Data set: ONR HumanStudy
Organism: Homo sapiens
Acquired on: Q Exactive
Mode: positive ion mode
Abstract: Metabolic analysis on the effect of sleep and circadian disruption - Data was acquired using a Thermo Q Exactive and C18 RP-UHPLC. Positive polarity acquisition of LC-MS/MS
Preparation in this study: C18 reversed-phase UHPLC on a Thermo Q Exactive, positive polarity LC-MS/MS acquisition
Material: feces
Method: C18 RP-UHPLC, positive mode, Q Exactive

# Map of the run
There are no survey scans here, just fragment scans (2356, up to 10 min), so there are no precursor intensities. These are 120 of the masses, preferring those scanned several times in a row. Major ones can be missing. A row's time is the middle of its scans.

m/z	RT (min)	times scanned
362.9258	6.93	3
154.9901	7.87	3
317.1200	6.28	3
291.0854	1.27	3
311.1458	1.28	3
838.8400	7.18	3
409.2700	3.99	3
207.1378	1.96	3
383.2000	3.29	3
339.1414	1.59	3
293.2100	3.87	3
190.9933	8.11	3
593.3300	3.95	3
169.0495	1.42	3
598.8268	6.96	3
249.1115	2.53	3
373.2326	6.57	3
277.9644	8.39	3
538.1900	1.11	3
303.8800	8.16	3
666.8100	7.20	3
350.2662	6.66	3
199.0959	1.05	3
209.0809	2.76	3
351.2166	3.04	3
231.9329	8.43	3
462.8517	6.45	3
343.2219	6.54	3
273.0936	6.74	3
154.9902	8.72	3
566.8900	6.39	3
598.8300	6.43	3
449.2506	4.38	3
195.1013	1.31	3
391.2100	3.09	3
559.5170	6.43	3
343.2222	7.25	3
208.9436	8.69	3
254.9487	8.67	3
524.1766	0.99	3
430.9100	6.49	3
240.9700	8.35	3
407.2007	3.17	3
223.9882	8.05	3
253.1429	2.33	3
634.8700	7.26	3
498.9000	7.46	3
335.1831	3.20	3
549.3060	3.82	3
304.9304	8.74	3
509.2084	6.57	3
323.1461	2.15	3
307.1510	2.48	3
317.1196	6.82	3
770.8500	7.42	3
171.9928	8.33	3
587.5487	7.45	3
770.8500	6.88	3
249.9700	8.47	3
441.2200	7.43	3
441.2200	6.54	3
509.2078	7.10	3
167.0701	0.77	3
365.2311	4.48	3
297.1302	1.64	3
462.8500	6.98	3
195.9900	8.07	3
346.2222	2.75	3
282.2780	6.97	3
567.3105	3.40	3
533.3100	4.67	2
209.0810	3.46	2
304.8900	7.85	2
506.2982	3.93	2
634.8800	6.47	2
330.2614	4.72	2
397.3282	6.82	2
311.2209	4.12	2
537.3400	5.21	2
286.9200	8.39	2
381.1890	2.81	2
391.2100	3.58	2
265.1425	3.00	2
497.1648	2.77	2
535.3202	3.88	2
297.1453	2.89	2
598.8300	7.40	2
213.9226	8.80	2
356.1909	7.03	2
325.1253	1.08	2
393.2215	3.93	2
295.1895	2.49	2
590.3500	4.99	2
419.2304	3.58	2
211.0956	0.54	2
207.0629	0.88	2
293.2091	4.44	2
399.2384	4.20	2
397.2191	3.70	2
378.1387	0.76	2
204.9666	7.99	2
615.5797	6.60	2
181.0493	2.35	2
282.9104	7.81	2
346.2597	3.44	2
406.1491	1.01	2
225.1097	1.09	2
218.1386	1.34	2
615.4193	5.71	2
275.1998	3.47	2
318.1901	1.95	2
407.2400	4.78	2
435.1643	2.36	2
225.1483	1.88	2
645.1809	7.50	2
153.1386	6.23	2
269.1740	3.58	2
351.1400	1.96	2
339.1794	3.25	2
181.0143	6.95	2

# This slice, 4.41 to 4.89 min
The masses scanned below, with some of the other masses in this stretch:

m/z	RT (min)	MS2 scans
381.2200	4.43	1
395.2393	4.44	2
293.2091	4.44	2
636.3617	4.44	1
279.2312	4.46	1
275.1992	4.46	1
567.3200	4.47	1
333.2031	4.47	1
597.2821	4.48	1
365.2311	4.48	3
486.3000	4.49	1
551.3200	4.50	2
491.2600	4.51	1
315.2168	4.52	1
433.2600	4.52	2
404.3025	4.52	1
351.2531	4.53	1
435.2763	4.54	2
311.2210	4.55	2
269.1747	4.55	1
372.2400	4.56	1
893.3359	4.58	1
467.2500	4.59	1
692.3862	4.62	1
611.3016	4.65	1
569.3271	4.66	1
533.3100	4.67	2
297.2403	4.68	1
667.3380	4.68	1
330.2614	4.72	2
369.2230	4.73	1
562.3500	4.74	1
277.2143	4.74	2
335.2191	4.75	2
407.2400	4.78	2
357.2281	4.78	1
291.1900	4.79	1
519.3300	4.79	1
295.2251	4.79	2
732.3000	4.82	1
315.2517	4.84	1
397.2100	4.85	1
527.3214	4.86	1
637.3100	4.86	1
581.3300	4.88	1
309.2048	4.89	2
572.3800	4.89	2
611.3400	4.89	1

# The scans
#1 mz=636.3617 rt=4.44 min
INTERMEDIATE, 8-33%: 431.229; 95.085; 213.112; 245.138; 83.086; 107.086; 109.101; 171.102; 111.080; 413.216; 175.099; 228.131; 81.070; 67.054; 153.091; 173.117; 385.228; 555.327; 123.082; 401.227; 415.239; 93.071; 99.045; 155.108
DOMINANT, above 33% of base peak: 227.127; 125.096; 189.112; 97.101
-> C30H54NO13+; most likely C30H50O13 as [M+NH4]+. No structure assigned. Confidence 0.94.
Annotated peaks: 67.054 = C5H7+; 81.070 = C6H9+; 83.086 = C6H11+; 93.071 = C7H9+; 95.085 = C7H11+; 97.101 = C7H13+; 99.045 = C5H7O2+; 107.086 = C8H11+; 109.101 = C8H13+; 111.080 = C7H11O+; 171.102 = C9H15O3+; 173.117 = C9H17O3+; 189.112 = C9H17O4+; 213.112 = C11H17O4+; 227.127 = C12H19O4+; 245.138 = C12H21O5+; 413.216 = C21H33O8+; 431.229 = C21H35O9+

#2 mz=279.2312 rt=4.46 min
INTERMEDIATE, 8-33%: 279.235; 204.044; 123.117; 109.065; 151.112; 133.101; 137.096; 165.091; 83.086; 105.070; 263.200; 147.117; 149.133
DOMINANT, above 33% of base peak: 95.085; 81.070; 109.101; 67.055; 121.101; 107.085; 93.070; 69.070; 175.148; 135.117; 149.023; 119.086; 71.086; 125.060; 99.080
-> The ion is C18H31O2+. Confidence 0.98.
Annotated peaks: 67.055 = C5H7+; 69.070 = C5H9+; 71.086 = C5H11+; 81.070 = C6H9+ (loss of C12H22O2); 83.086 = C6H11+ (loss of C12H20O2); 93.070 = C7H9+ (loss of C11H22O2); 95.085 = C7H11+ (loss of C11H20O2); 99.080 = C6H11O+ (loss of C12H20O); 105.070 = C8H9+ (loss of C10H22O2); 107.085 = C8H11+ (loss of C10H20O2); 109.065 = C7H9O+ (loss of C11H22O); 109.101 = C8H13+ (loss of C10H18O2); 119.086 = C9H11+ (loss of C9H20O2); 123.117 = C9H15+ (loss of C9H16O2); 125.060 = C7H9O2+ (loss of C11H22); 135.117 = C10H15+ (loss of C8H16O2); 137.096 = C9H13O+ (loss of C9H18O); 147.117 = C11H15+ (loss of C7H16O2); 149.133 = C11H17+ (loss of C7H14O2); 151.112 = C10H15O+ (loss of C8H16O); 165.091 = C10H13O2+ (loss of C8H18); 175.148 = C13H19+ (loss of C5H12O2); 263.200 = C17H27O2+ (loss of CH4)

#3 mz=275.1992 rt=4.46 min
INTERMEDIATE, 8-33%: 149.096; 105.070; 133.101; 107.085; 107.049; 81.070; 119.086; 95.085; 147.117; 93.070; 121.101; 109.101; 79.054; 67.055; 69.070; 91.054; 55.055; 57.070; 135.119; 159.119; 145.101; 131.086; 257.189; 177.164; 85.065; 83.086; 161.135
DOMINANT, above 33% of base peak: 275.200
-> The ion is C18H27O2+. May be an in-source fragment. Confidence 1.00.
Annotated peaks: 55.055 = C4H7+; 57.070 = C4H9+; 67.055 = C5H7+; 69.070 = C5H9+; 79.054 = C6H7+ (loss of C12H20O2); 81.070 = C6H9+ (loss of C12H18O2); 83.086 = C6H11+ (loss of C12H16O2); 85.065 = C5H9O+ (loss of C13H18O); 91.054 = C7H7+ (loss of C11H20O2); 93.070 = C7H9+ (loss of C11H18O2); 95.085 = C7H11+ (loss of C11H16O2); 105.070 = C8H9+ (loss of C10H18O2); 107.049 = C7H7O+ (loss of C11H20O); 107.085 = C8H11+ (loss of C10H16O2); 109.101 = C8H13+ (loss of C10H14O2); 119.086 = C9H11+ (loss of C9H16O2); 131.086 = C10H11+ (loss of C8H16O2); 145.101 = C11H13+ (loss of C7H14O2); 147.117 = C11H15+ (loss of C7H12O2); 177.164 = C13H21+ (loss of C5H6O2); 257.189 = C18H25O+ (loss of H2O); 275.200 = C18H27O2+ (precursor)

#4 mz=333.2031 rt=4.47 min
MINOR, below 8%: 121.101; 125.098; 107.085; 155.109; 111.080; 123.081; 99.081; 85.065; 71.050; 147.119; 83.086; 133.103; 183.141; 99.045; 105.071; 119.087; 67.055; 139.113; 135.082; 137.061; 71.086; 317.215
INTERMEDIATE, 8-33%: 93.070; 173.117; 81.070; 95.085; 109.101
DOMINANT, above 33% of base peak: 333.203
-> The ion is C18H30NaO4+. This ion alone may not settle the call. Confidence 0.96.
Annotated peaks: 67.055 = C5H7+; 71.050 = C4H7O+; 71.086 = C5H11+; 81.070 = C6H9+; 83.086 = C6H11+; 85.065 = C5H9O+; 93.070 = C7H9+; 95.085 = C7H11+; 99.045 = C5H7O2+; 99.081 = C6H11O+; 105.071 = C8H9+; 107.085 = C8H11+; 109.101 = C8H13+; 111.080 = C7H11O+; 119.087 = C9H11+; 173.117 = C9H17O3+ (loss of C9H13NaO); 333.203 = C18H30NaO4+ (precursor)

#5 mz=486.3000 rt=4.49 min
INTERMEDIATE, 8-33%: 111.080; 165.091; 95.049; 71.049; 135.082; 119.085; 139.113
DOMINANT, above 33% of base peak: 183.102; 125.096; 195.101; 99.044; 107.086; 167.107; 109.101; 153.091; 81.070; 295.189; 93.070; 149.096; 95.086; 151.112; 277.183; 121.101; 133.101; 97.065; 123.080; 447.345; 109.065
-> Small ions: 119.085 C9H11+, 109.101 C8H13+, 107.086 C8H11+, 95.086 C7H11+, 93.070 C7H9+, 81.070 C6H9+. Formula candidates: C32H40NO3+ 0.20. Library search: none.

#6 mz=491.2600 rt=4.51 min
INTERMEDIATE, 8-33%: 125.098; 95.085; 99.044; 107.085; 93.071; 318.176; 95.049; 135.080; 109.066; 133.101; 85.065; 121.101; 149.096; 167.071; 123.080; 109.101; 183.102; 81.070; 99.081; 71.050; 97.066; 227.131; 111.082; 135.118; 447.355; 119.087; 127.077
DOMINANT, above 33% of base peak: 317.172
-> Small ions: 111.082 C7H11O+, 109.101 C8H13+, 109.066 C7H9O+, 107.085 C8H11+, 97.066 C6H9O+, 95.085 C7H11+, 93.071 C7H9+, 81.070 C6H9+. Formula candidates: C22H39N2O10+ 0.08. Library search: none.

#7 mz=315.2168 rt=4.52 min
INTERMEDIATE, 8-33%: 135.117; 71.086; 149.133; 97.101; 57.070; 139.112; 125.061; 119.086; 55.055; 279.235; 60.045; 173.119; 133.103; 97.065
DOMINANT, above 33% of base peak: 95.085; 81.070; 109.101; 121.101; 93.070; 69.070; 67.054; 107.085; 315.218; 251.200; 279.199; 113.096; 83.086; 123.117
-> The ion is C17H31O5+. Confidence 1.00.
Annotated peaks: 55.055 = C4H7+; 57.070 = C4H9+; 67.054 = C5H7+; 69.070 = C5H9+; 71.086 = C5H11+; 81.070 = C6H9+; 83.086 = C6H11+; 93.070 = C7H9+; 95.085 = C7H11+; 97.065 = C6H9O+; 97.101 = C7H13+; 107.085 = C8H11+; 109.101 = C8H13+; 113.096 = C7H13O+; 119.086 = C9H11+; 123.117 = C9H15+ (loss of C8H16O5); 135.117 = C10H15+ (loss of C7H16O5); 139.112 = C9H15O+ (loss of C8H16O4); 149.133 = C11H17+ (loss of C6H14O5); 251.200 = C16H27O2+ (loss of CH2O2 + H2O); 315.218 = C17H31O5+ (precursor)

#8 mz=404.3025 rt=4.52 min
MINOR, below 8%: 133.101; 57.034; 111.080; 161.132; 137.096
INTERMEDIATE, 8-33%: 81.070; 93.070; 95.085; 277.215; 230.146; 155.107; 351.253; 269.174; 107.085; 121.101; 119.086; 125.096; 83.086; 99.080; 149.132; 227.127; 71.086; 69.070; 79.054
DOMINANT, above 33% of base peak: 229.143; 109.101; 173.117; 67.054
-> C21H42NO6+; most likely C21H38O6 as [M+NH4]+. No structure assigned. Confidence 0.98.
Annotated peaks: 57.034 = C3H5O+; 67.054 = C5H7+; 69.070 = C5H9+; 71.086 = C5H11+; 79.054 = C6H7+; 81.070 = C6H9+; 83.086 = C6H11+; 93.070 = C7H9+; 95.085 = C7H11+; 99.080 = C6H11O+; 107.085 = C8H11+; 109.101 = C8H13+; 111.080 = C7H11O+; 119.086 = C9H11+; 137.096 = C9H13O+; 149.132 = C11H17+; 155.107 = C9H15O2+; 161.132 = C12H17+; 173.117 = C9H17O3+; 229.143 = C12H21O4+ (loss of C9H21NO2); 277.215 = C18H29O2+; 351.253 = C21H35O4+ (loss of 2 H2O + NH3)

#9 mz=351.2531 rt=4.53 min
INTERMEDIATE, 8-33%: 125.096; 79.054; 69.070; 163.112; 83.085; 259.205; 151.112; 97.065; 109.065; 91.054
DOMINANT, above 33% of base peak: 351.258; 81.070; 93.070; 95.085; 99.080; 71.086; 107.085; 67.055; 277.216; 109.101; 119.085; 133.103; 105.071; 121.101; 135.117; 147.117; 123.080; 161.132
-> Comes out with scan 8, and the two masses fit one molecule, C21H38O6, as [M+NH4]+ there and [M+H-2H2O]+ here. The ion is then C21H35O4+.
Annotated peaks: 67.055 = C5H7+; 69.070 = C5H9+; 71.086 = C5H11+; 79.054 = C6H7+; 81.070 = C6H9+; 83.085 = C6H11+; 91.054 = C7H7+; 93.070 = C7H9+; 95.085 = C7H11+; 97.065 = C6H9O+; 99.080 = C6H11O+; 105.071 = C8H9+; 107.085 = C8H11+; 109.101 = C8H13+; 119.085 = C9H11+; 135.117 = C10H15+; 147.117 = C11H15+; 151.112 = C10H15O+; 161.132 = C12H17+ (loss of C9H18O4); 163.112 = C11H15O+ (loss of C10H20O3); 277.216 = C18H29O2+ (loss of C3H6O2)

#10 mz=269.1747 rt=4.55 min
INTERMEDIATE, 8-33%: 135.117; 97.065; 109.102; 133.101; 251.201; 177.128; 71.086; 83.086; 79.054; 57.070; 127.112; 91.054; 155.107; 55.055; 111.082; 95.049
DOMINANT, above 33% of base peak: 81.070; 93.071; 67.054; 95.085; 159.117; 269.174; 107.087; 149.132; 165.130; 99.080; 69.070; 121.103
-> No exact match. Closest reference: Dodecanedioic acid, O=C(O)CCCCCCCCCCC(=O)O ([M+H-H2O]+ 213.1485), shifted by +56.0262 (+C3H4O). Ion formula C15H25O4+. Treat the relationship as a lead only.
Annotated peaks: 55.055 = C4H7+; 57.070 = C4H9+; 67.054 = C5H7+; 69.070 = C5H9+; 71.086 = C5H11+ (loss of C10H14O4); 79.054 = C6H7+ (loss of C9H18O4); 81.070 = C6H9+ (loss of C9H16O4); 83.086 = C6H11+ (loss of C9H14O4); 91.054 = C7H7+ (loss of C8H18O4); 93.071 = C7H9+ (loss of C8H16O4); 95.085 = C7H11+ (loss of C8H14O4); 97.065 = C6H9O+ (loss of C9H16O3); 99.080 = C6H11O+ (loss of C9H14O3); 107.087 = C8H11+ (loss of C7H14O4); 109.102 = C8H13+ (loss of C7H12O4); 111.082 = C7H11O+ (loss of C8H14O3); 127.112 = C8H15O+ (loss of C7H10O3); 135.117 = C10H15+ (loss of C5H10O4); 149.132 = C11H17+ (loss of C4H8O4); 155.107 = C9H15O2+ (loss of C6H10O2); 159.117 = C12H15+; 177.128 = C12H17O+ (loss of C3H8O3); 269.174 = C15H25O4+ (precursor)

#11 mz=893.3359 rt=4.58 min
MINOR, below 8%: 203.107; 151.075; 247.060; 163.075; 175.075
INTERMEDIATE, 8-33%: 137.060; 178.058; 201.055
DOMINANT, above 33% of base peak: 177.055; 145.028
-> The ion is C50H53O15+. Confidence 0.94.
Annotated peaks: 137.060 = C8H9O2+; 145.028 = C9H5O2+; 151.075 = C9H11O2+; 163.075 = C10H11O2+; 175.075 = C11H11O2+; 177.055 = C10H9O3+; 201.055 = C12H9O3+; 203.107 = C13H15O2+; 247.060 = C13H11O5+

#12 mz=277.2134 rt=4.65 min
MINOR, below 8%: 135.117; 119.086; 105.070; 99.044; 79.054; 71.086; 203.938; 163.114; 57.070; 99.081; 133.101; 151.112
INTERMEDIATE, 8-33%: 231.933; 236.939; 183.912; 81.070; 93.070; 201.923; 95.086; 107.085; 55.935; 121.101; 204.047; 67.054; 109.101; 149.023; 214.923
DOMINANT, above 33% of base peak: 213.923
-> The ion is C18H29O2+. Some main peaks are unassigned, so the spectrum may be mixed.

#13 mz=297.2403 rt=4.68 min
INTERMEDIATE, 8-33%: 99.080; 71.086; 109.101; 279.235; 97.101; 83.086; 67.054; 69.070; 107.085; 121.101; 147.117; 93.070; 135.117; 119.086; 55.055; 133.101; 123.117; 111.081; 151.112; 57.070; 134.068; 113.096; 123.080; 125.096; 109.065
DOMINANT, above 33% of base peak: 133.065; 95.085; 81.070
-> The ion is C18H33O3+. Confidence 1.00.
Annotated peaks: 55.055 = C4H7+; 57.070 = C4H9+; 67.054 = C5H7+; 69.070 = C5H9+; 71.086 = C5H11+; 81.070 = C6H9+; 83.086 = C6H11+; 93.070 = C7H9+; 95.085 = C7H11+; 97.101 = C7H13+; 99.080 = C6H11O+ (loss of C12H22O2); 107.085 = C8H11+ (loss of C10H22O3); 109.065 = C7H9O+ (loss of C11H24O2); 109.101 = C8H13+ (loss of C10H20O3); 111.081 = C7H11O+ (loss of C11H22O2); 113.096 = C7H13O+ (loss of C11H20O2); 119.086 = C9H11+; 123.117 = C9H15+ (loss of C9H18O3); 133.065 = C9H9O+; 135.117 = C10H15+ (loss of C8H18O3); 147.117 = C11H15+; 151.112 = C10H15O+ (loss of C8H18O2)

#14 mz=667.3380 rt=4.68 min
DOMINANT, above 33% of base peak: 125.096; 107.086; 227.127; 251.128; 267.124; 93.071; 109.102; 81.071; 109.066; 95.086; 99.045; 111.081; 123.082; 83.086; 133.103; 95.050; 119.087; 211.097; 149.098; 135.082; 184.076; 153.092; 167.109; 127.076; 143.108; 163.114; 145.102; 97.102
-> Small ions: 143.108 C8H15O2+, 127.076 C7H11O2+, 119.087 C9H11+, 111.081 C7H11O+, 109.102 C8H13+, 109.066 C7H9O+, 107.086 C8H11+, 99.045 C5H7O2+, 97.102 C7H13+, 95.086 C7H11+, 95.050 C6H7O+, 93.071 C7H9+, 83.086 C6H11+, 81.071 C6H9+. No confident formula. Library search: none.

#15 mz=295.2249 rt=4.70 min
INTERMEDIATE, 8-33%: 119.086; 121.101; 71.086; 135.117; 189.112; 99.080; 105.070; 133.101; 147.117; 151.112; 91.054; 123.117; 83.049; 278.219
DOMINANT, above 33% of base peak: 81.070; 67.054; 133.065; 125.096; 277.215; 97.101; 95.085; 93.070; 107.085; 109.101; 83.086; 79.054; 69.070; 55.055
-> The ion is C18H31O3+. Confidence 1.00.
Annotated peaks: 55.055 = C4H7+; 67.054 = C5H7+; 69.070 = C5H9+; 71.086 = C5H11+; 79.054 = C6H7+; 81.070 = C6H9+; 83.049 = C5H7O+; 83.086 = C6H11+; 91.054 = C7H7+; 93.070 = C7H9+; 95.085 = C7H11+; 97.101 = C7H13+ (loss of C11H18O3); 99.080 = C6H11O+ (loss of C12H20O2); 105.070 = C8H9+ (loss of C10H22O3); 107.085 = C8H11+ (loss of C10H20O3); 109.101 = C8H13+ (loss of C10H18O3); 119.086 = C9H11+ (loss of C9H20O3); 123.117 = C9H15+ (loss of C9H16O3); 133.065 = C9H9O+; 135.117 = C10H15+ (loss of C8H16O3); 147.117 = C11H15+ (loss of C7H16O3); 151.112 = C10H15O+ (loss of C8H16O2); 277.215 = C18H29O2+ (loss of H2O)

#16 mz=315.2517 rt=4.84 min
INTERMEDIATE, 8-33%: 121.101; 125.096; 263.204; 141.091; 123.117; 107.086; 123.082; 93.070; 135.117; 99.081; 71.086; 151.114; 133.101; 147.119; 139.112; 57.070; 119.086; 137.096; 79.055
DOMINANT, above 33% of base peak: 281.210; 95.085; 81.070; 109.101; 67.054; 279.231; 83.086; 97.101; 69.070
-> The ion is C18H35O4+. Confidence 1.00.
Annotated peaks: 57.070 = C4H9+; 67.054 = C5H7+; 69.070 = C5H9+; 71.086 = C5H11+; 79.055 = C6H7+; 81.070 = C6H9+; 83.086 = C6H11+; 93.070 = C7H9+; 95.085 = C7H11+; 97.101 = C7H13+; 99.081 = C6H11O+; 107.086 = C8H11+; 109.101 = C8H13+; 119.086 = C9H11+; 123.117 = C9H15+ (loss of C9H20O4); 135.117 = C10H15+; 137.096 = C9H13O+; 139.112 = C9H15O+ (loss of C9H20O3); 141.091 = C8H13O2+ (loss of C10H22O2); 279.231 = C18H31O2+ (loss of 2 H2O); 281.210 = C17H29O3+

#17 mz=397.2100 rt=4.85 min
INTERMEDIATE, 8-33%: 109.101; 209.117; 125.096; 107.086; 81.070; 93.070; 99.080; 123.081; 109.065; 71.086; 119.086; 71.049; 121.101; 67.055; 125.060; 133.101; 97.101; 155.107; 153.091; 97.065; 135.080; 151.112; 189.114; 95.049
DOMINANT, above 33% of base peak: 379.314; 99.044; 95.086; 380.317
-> Small ions: 119.086 C9H11+, 109.101 C8H13+, 107.086 C8H11+, 97.101 C7H13+, 95.086 C7H11+, 93.070 C7H9+, 81.070 C6H9+, 71.086 C5H11+, 67.055 C5H7+. No confident formula. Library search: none.

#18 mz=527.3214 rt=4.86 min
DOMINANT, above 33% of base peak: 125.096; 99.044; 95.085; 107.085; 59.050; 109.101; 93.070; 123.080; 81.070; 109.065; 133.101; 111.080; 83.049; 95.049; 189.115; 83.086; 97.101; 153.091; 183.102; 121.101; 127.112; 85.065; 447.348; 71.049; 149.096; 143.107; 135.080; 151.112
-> Ion formula probably C28H47O9+. This ion alone may not settle the call. Confidence 0.72.
Annotated peaks: 59.050 = C3H7O+; 71.049 = C4H7O+; 81.070 = C6H9+; 83.049 = C5H7O+; 83.086 = C6H11+; 85.065 = C5H9O+; 93.070 = C7H9+; 95.049 = C6H7O+; 95.085 = C7H11+; 97.101 = C7H13+; 99.044 = C5H7O2+; 107.085 = C8H11+; 109.065 = C7H9O+; 109.101 = C8H13+; 111.080 = C7H11O+; 127.112 = C8H15O+; 143.107 = C8H15O2+; 151.112 = C10H15O+; 183.102 = C10H15O3+

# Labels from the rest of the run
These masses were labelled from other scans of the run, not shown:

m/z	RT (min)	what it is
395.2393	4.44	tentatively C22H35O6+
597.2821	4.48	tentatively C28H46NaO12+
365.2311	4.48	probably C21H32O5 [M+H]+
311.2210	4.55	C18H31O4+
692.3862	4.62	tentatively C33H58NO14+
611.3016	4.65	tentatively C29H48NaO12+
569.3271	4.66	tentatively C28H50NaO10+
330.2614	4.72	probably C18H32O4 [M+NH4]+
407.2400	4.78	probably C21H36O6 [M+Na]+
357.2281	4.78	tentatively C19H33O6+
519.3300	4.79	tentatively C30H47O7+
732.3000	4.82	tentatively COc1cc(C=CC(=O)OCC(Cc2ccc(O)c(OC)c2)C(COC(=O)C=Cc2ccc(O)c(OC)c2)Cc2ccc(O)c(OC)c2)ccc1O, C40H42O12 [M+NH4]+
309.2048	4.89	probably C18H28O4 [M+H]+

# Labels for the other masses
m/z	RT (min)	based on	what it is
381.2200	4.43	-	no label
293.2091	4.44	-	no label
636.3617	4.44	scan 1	probably C30H50O13 [M+NH4]+
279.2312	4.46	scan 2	C18H31O2+
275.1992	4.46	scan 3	C18H27O2+
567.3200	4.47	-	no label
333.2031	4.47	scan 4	probably C18H30NaO4+
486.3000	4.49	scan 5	no label
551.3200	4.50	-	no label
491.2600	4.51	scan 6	no label
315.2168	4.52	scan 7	C17H31O5+
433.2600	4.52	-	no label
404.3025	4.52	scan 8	probably C21H38O6 [M+NH4]+
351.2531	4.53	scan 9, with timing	probably [M+H-2H2O]+ of the molecule that gives 404.3025 (C21H38O6)
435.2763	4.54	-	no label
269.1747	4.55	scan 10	C15H25O4+
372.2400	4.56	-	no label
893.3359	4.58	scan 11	C50H53O15+
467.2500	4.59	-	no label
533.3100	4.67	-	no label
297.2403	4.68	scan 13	C18H33O3+
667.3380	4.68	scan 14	no label
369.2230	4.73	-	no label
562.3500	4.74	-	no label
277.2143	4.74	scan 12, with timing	probably [M+H-2H2O]+ of the molecule that gives 330.2614 (C18H32O4)
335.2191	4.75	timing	probably [M+Na]+ of the molecule that gives 330.2614 (C18H32O4)
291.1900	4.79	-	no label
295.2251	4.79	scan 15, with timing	probably [M+H-H2O]+ of the molecule that gives 330.2614 (C18H32O4)
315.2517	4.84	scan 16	C18H35O4+
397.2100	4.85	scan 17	no label
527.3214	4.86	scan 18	tentatively C28H47O9+
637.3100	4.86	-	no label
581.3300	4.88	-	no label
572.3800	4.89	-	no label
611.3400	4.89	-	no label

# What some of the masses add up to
- At 4.52 min, 2 masses probably come from one molecule, C21H38O6: 404.3025 [M+NH4]+ and 351.2531 [M+H-2H2O]+.
- At 4.72 min, 4 masses probably come from one molecule, C18H32O4: 330.2614 [M+NH4]+, 335.2191 [M+Na]+, 295.2251 [M+H-H2O]+ and 277.2143 [M+H-2H2O]+.